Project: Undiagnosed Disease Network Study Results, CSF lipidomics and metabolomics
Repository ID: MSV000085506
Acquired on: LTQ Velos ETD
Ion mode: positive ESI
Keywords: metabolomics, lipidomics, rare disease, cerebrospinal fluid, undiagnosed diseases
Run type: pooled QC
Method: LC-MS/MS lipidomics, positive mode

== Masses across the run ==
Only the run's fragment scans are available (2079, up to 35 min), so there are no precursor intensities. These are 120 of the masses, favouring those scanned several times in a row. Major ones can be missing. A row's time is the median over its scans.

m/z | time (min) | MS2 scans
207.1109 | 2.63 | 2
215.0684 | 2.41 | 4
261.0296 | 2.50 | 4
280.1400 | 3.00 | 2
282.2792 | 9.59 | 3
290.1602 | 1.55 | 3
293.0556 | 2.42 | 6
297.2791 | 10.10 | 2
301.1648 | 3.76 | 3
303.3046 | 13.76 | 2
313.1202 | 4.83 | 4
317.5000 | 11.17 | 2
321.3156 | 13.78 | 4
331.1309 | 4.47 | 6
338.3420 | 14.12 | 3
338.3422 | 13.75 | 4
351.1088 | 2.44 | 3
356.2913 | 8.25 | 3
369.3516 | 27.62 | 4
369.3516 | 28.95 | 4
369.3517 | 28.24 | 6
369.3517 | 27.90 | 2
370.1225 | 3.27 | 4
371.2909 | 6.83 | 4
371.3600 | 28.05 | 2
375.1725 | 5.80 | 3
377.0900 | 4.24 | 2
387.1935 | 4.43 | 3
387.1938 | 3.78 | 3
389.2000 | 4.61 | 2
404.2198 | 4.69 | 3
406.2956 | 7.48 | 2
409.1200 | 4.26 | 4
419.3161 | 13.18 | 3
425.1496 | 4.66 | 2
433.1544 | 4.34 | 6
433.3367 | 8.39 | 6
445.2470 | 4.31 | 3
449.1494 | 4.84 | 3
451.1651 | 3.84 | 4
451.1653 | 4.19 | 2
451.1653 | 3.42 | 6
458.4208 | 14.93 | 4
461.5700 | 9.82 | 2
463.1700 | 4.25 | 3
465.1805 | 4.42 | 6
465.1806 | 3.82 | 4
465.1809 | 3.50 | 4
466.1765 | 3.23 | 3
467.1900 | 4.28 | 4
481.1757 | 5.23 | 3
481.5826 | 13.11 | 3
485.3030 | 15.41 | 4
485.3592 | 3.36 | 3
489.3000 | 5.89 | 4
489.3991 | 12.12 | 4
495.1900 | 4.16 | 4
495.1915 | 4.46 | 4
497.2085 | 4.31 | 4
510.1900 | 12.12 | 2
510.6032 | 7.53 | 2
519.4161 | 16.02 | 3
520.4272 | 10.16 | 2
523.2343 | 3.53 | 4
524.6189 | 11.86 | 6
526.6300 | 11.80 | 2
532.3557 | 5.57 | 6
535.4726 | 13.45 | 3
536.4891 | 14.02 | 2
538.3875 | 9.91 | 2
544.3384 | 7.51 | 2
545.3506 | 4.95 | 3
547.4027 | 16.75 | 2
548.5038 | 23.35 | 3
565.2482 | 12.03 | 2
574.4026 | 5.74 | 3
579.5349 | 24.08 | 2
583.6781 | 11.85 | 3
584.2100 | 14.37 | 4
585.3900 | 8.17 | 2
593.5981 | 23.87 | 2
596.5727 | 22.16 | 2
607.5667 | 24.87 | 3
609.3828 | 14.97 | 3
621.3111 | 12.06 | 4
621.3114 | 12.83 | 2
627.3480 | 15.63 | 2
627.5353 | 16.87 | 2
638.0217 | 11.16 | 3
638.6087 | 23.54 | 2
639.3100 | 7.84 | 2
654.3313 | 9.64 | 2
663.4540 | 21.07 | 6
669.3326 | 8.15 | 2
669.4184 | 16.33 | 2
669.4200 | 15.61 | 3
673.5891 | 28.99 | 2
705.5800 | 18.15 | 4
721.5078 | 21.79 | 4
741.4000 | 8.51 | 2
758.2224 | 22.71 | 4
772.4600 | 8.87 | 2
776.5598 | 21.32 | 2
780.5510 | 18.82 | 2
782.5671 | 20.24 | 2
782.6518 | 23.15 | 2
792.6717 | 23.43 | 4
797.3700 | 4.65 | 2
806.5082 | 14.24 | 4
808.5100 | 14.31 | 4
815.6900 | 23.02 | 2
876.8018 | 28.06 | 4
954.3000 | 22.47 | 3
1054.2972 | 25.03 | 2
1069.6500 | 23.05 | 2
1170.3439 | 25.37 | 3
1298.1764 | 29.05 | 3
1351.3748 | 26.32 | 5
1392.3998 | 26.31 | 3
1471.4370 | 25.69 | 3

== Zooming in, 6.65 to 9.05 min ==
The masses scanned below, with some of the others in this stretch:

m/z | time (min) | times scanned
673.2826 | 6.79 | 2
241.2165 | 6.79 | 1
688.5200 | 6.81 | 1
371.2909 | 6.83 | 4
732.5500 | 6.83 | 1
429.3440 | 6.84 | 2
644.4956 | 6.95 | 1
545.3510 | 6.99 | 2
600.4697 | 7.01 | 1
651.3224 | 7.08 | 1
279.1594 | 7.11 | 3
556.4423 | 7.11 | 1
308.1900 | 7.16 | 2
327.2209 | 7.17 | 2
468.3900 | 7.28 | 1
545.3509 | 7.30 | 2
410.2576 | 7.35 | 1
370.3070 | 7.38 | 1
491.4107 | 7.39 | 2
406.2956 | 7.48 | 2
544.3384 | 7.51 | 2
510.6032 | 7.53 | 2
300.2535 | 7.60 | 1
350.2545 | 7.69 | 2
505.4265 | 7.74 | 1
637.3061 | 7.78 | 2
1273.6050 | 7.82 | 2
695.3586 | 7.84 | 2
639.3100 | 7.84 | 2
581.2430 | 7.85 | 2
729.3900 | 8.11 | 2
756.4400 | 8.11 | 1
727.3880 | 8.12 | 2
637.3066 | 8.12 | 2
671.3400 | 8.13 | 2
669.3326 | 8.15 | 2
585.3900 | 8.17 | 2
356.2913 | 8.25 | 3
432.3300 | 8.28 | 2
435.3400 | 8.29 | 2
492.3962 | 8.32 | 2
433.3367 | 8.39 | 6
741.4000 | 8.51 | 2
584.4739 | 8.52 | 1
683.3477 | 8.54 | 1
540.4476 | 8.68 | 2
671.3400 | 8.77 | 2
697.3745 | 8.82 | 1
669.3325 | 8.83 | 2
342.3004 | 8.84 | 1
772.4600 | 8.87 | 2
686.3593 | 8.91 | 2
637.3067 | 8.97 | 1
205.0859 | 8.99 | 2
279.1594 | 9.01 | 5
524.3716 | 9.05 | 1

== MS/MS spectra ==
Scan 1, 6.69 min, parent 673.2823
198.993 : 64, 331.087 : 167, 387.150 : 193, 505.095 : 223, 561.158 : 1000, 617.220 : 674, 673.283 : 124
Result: Candidate ion formulas, none certain: C33H46NaO13+, score 0.16. Mass differences fit C4H8 to 617.220.

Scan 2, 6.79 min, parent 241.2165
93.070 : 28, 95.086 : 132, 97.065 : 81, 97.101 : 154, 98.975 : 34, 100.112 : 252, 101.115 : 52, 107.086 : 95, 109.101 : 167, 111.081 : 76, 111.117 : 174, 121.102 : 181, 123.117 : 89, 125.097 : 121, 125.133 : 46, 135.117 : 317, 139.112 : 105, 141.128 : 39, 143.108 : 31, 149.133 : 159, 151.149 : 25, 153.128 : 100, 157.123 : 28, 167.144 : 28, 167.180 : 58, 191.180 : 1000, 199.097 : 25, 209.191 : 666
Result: Ion C15H29O2+, likely [M+H]+ of C15H28O2; structure open. Class: Fatty Acyls.
Peaks:
95.086 C7H11+
97.065 C6H9O+
97.101 C7H13+
107.086 C8H11+
109.101 C8H13+
111.081 C7H11O+
111.117 C8H15+
121.102 C9H13+
123.117 C9H15+
125.097 C8H13O+
125.133 C9H17+
139.112 C9H15O+
153.128 C10H17O+
167.180 C12H23+
191.180 C14H23+
209.191 C14H25O+

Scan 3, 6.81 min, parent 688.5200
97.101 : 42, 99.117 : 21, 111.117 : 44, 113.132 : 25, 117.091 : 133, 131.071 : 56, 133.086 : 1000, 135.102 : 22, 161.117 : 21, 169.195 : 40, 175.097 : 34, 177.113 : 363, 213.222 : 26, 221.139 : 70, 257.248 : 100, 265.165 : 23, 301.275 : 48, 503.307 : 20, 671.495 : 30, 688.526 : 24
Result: [M+NH4]+ of C34H70O12; a weak lead is CCCCCCCCCCCCOCCOCCOCCOCCOCCOCCOCCOCCOCCOCCOCCO or something close to it. Class: Organooxygen compounds.
Peaks:
97.101 C7H13+
111.117 C8H15+
117.091 C6H13O2+
131.071 C6H11O3+
133.086 C6H13O3+
169.195 C12H25+
177.113 C8H17O4+
221.139 C10H21O5+
257.248 C16H33O2+
301.275 C18H37O3+
688.526 C34H74NO12+ (precursor)

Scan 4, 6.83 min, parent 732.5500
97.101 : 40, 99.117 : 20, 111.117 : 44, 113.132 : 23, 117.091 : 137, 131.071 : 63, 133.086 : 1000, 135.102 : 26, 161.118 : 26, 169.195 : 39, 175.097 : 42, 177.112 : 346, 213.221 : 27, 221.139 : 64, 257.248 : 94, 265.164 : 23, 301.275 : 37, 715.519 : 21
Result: [M+NH4]+ of C36H74O13; a weak lead is CCCCCCCCCCCCOCCOCCOCCOCCOCCOCCOCCOCCOCCOCCOCCOCCO or something close to it. Class: Organooxygen compounds.
Peaks:
111.117 C8H15+
117.091 C6H13O2+
131.071 C6H11O3+
133.086 C6H13O3+
175.097 C8H15O4+
177.112 C8H17O4+
221.139 C10H21O5+
257.248 C16H33O2+

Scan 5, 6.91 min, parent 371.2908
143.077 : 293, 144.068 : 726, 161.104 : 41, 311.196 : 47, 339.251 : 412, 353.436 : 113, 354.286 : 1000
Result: Composition C20H39N2O4+; not identified further. A better scan would help confirm this.

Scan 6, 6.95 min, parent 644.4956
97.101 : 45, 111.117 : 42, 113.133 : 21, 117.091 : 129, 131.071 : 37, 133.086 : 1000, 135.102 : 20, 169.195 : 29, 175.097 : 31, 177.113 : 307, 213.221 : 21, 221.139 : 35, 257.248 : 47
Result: [M+NH4]+ of C32H66O11; a weak lead is CCCCCCCCCCCCOCCOCCOCCOCCOCCOCCOCCOCCOCCOCCO or something close to it. Class: Organooxygen compounds.
Peaks:
97.101 C7H13+
111.117 C8H15+
117.091 C6H13O2+
133.086 C6H13O3+
177.113 C8H17O4+
257.248 C16H33O2+

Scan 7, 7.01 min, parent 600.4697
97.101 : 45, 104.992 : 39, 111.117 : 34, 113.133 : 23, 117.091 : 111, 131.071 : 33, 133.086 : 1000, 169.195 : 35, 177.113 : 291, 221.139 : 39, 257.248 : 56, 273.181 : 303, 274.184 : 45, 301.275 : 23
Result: [M+NH4]+ of C30H62O10; probably Polidocanol, CCCCCCCCCCCCOCCOCCOCCOCCOCCOCCOCCOCCOCCO or a near isomer. Class: Organooxygen compounds.
Peaks:
97.101 C7H13+
117.091 C6H13O2+
133.086 C6H13O3+
177.113 C8H17O4+
257.248 C16H33O2+

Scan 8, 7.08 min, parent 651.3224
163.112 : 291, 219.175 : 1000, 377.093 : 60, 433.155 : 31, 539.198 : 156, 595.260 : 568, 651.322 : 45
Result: Candidate ion formulas, none certain: C30H51O15+, score 0.86. Top candidate: [M+H]+ of C30H50O15. Under C30H51O15+: peaks explained: 595.260 C26H43O15+, 539.198 C22H35O15+, 377.093 C11H21O14+, 219.175 C15H23O+, 163.112 C11H15O+. Mass differences fit C4H8 to 595.260.

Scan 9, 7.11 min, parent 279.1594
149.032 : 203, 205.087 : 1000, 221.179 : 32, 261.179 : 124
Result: Ion C16H23O4+, likely [M+H]+ of C16H22O4; structure open. Class: Benzene and substituted derivatives. A better scan would help confirm this.
Peaks:
205.087 C12H13O3+

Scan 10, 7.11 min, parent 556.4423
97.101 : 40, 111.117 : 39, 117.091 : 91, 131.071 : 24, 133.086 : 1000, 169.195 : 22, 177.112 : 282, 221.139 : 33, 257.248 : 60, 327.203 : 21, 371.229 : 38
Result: [M+NH4]+ of C28H58O9; a weak lead is Octaethylene glycol monododecyl ether, CCCCCCCCCCCCOCCOCCOCCOCCOCCOCCOCCOCCO or something close to it. Class: Organooxygen compounds.
Peaks:
97.101 C7H13+
117.091 C6H13O2+
133.086 C6H13O3+
177.112 C8H17O4+
257.248 C16H33O2+

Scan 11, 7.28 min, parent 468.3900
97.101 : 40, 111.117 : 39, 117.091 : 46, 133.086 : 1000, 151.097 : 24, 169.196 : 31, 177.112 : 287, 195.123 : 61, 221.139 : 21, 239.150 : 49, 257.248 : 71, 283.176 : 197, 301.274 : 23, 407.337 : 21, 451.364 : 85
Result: [M+NH4]+ of C24H50O7; a weak lead is Hexaethylene glycol monododecyl ether, CCCCCCCCCCCCOCCOCCOCCOCCOCCOCCO or something close to it. Class: Organooxygen compounds.
Peaks:
117.091 C6H13O2+
195.123 C8H19O5+
239.150 C10H23O6+
257.248 C16H33O2+
283.176 C12H27O7+
451.364 C24H51O7+

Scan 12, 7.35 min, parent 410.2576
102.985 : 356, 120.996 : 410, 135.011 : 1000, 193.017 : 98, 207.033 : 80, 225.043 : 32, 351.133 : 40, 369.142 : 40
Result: Best ion formula, uncertain: C19H40NO6S+.
Structure candidates for C19H36O6S [M+NH4]+, most likely first:
CCCCCCCCCCCCOC(=O)CCS(=O)(=O)CCC(=O)OC (in silico): 0.15
something else: 0.85
Peaks:
102.985 C3H3O2S+
120.996 C3H5O3S+
135.011 C4H7O3S+
193.017 C6H9O5S+
207.033 C7H11O5S+

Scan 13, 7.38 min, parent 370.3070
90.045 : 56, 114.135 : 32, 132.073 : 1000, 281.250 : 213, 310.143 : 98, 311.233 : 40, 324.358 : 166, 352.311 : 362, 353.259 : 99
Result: Composition C20H40N3O3+; not identified further. A better scan would help confirm this.

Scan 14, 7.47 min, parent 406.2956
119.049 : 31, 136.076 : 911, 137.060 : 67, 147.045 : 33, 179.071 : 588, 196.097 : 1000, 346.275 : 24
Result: [M+H]+ of C24H39NO4; probably methyl 3-(4-hydroxyphenyl)-2-(tetradecanoylamino)propanoate, CCCCCCCCCCCCCC(=O)NC(Cc1ccc(O)cc1)C(=O)OC or a near isomer. Class: Carboxylic acids and derivatives.
Peaks:
136.076 C8H10NO+
137.060 C8H9O2+
179.071 C10H11O3+
196.097 C10H14NO3+

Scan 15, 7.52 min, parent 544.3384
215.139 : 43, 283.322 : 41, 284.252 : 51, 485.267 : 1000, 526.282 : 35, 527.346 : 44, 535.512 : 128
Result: Best ion formula, uncertain: C26H52NNaO7P+.

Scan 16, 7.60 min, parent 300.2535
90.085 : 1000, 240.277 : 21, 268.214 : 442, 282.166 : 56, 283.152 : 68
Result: Best ion formula, uncertain: C17H34NO3+. Some main peaks are unassigned, so the spectrum may be mixed.

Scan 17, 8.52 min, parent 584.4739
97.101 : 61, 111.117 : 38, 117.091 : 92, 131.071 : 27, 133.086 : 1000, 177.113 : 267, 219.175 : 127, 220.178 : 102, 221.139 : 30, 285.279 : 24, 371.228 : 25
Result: Ion C30H66NO9+, likely [M+NH4]+ of C30H62O9; structure open. Class: Organooxygen compounds.
Structure candidates for C30H62O9 [M+NH4]+, most likely first:
CCCCCCCCCCCCCCOCCOCCOCCOCCOCCOCCOCCOCCO: 0.50
something else: 0.50
Peaks:
97.101 C7H13+
117.091 C6H13O2+
133.086 C6H13O3+
177.113 C8H17O4+
219.175 C15H23O+

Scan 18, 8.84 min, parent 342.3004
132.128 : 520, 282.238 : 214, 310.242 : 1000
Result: Best ion formula, uncertain: C20H40NO3+. Some main peaks are unassigned, so the spectrum may be mixed.

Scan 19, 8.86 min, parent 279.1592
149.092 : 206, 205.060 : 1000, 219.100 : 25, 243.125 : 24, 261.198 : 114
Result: Composition C16H23O4+; not identified further. A better scan would help confirm this. Some main peaks are unassigned, so the spectrum may be mixed.

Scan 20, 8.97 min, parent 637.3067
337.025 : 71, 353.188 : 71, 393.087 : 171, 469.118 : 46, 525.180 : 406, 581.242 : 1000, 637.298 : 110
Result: Candidate ion formulas, none certain: C33H51O8P2+, score 0.17.

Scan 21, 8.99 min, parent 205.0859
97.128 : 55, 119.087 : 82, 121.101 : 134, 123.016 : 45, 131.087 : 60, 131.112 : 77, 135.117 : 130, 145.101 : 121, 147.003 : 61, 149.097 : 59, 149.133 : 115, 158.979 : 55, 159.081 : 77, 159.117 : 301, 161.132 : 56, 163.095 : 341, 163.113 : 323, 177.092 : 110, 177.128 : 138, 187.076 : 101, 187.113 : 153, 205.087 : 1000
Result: Best ion formula, uncertain: C12H13O3+. A better scan would help confirm this.

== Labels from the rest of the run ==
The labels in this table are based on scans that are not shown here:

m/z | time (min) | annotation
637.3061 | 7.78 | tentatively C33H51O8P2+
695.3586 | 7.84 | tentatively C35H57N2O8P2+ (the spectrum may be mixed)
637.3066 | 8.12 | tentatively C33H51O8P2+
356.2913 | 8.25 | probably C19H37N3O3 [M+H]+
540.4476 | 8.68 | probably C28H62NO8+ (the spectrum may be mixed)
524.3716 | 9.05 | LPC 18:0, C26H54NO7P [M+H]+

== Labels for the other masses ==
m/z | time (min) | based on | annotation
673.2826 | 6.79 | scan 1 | unknown
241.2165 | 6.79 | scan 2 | probably C15H28O2 [M+H]+
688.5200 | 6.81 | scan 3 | tentatively CCCCCCCCCCCCOCCOCCOCCOCCOCCOCCOCCOCCOCCOCCOCCO or an isomer, C34H70O12 [M+NH4]+, usually a lab contaminant
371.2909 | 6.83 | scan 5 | probably C20H39N2O4+
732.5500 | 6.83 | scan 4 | tentatively CCCCCCCCCCCCOCCOCCOCCOCCOCCOCCOCCOCCOCCOCCOCCOCCO or an isomer, C36H74O13 [M+NH4]+, usually a lab contaminant
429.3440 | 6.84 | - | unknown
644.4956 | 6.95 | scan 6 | tentatively CCCCCCCCCCCCOCCOCCOCCOCCOCCOCCOCCOCCOCCOCCO or an isomer, C32H66O11 [M+NH4]+, usually a lab contaminant
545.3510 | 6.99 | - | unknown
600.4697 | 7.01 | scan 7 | likely Polidocanol or an isomer, C30H62O10 [M+NH4]+, usually a lab contaminant
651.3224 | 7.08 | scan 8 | unknown
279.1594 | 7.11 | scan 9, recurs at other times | probably C16H22O4 [M+H]+ (perhaps background, or a peak's tail)
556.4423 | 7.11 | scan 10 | tentatively Octaethylene glycol monododecyl ether or an isomer, C28H58O9 [M+NH4]+, usually a lab contaminant
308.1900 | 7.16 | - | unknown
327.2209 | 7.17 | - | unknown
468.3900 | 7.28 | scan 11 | tentatively Hexaethylene glycol monododecyl ether or an isomer, C24H50O7 [M+NH4]+, usually a lab contaminant
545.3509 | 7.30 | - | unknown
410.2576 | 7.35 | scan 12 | tentatively C19H40NO6S+
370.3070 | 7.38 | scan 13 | probably C20H40N3O3+
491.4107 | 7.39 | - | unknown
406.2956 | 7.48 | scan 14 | likely methyl 3-(4-hydroxyphenyl)-2-(tetradecanoylamino)propanoate or an isomer, C24H39NO4 [M+H]+
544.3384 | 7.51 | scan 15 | tentatively C26H52NNaO7P+
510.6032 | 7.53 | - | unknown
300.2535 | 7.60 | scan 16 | tentatively C17H34NO3+ (the spectrum may be mixed)
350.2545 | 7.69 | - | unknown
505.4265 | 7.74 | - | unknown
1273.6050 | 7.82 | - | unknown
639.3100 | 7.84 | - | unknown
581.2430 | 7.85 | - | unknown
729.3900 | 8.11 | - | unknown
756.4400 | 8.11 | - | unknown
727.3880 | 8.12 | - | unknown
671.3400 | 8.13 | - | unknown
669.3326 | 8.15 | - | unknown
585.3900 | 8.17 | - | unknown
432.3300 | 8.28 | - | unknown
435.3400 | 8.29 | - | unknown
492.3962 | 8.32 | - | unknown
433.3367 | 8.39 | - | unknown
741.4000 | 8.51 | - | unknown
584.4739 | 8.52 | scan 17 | probably C30H62O9 [M+NH4]+
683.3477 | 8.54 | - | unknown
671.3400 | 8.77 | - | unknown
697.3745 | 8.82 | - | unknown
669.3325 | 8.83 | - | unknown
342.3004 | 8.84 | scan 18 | tentatively C20H40NO3+ (the spectrum may be mixed)
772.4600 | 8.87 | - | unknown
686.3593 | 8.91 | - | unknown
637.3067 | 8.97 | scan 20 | unknown
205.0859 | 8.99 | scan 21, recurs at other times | tentatively C12H13O3+ (perhaps background, or a peak's tail)
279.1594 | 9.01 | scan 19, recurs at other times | probably C16H23O4+ (the spectrum may be mixed) (perhaps background, or a peak's tail)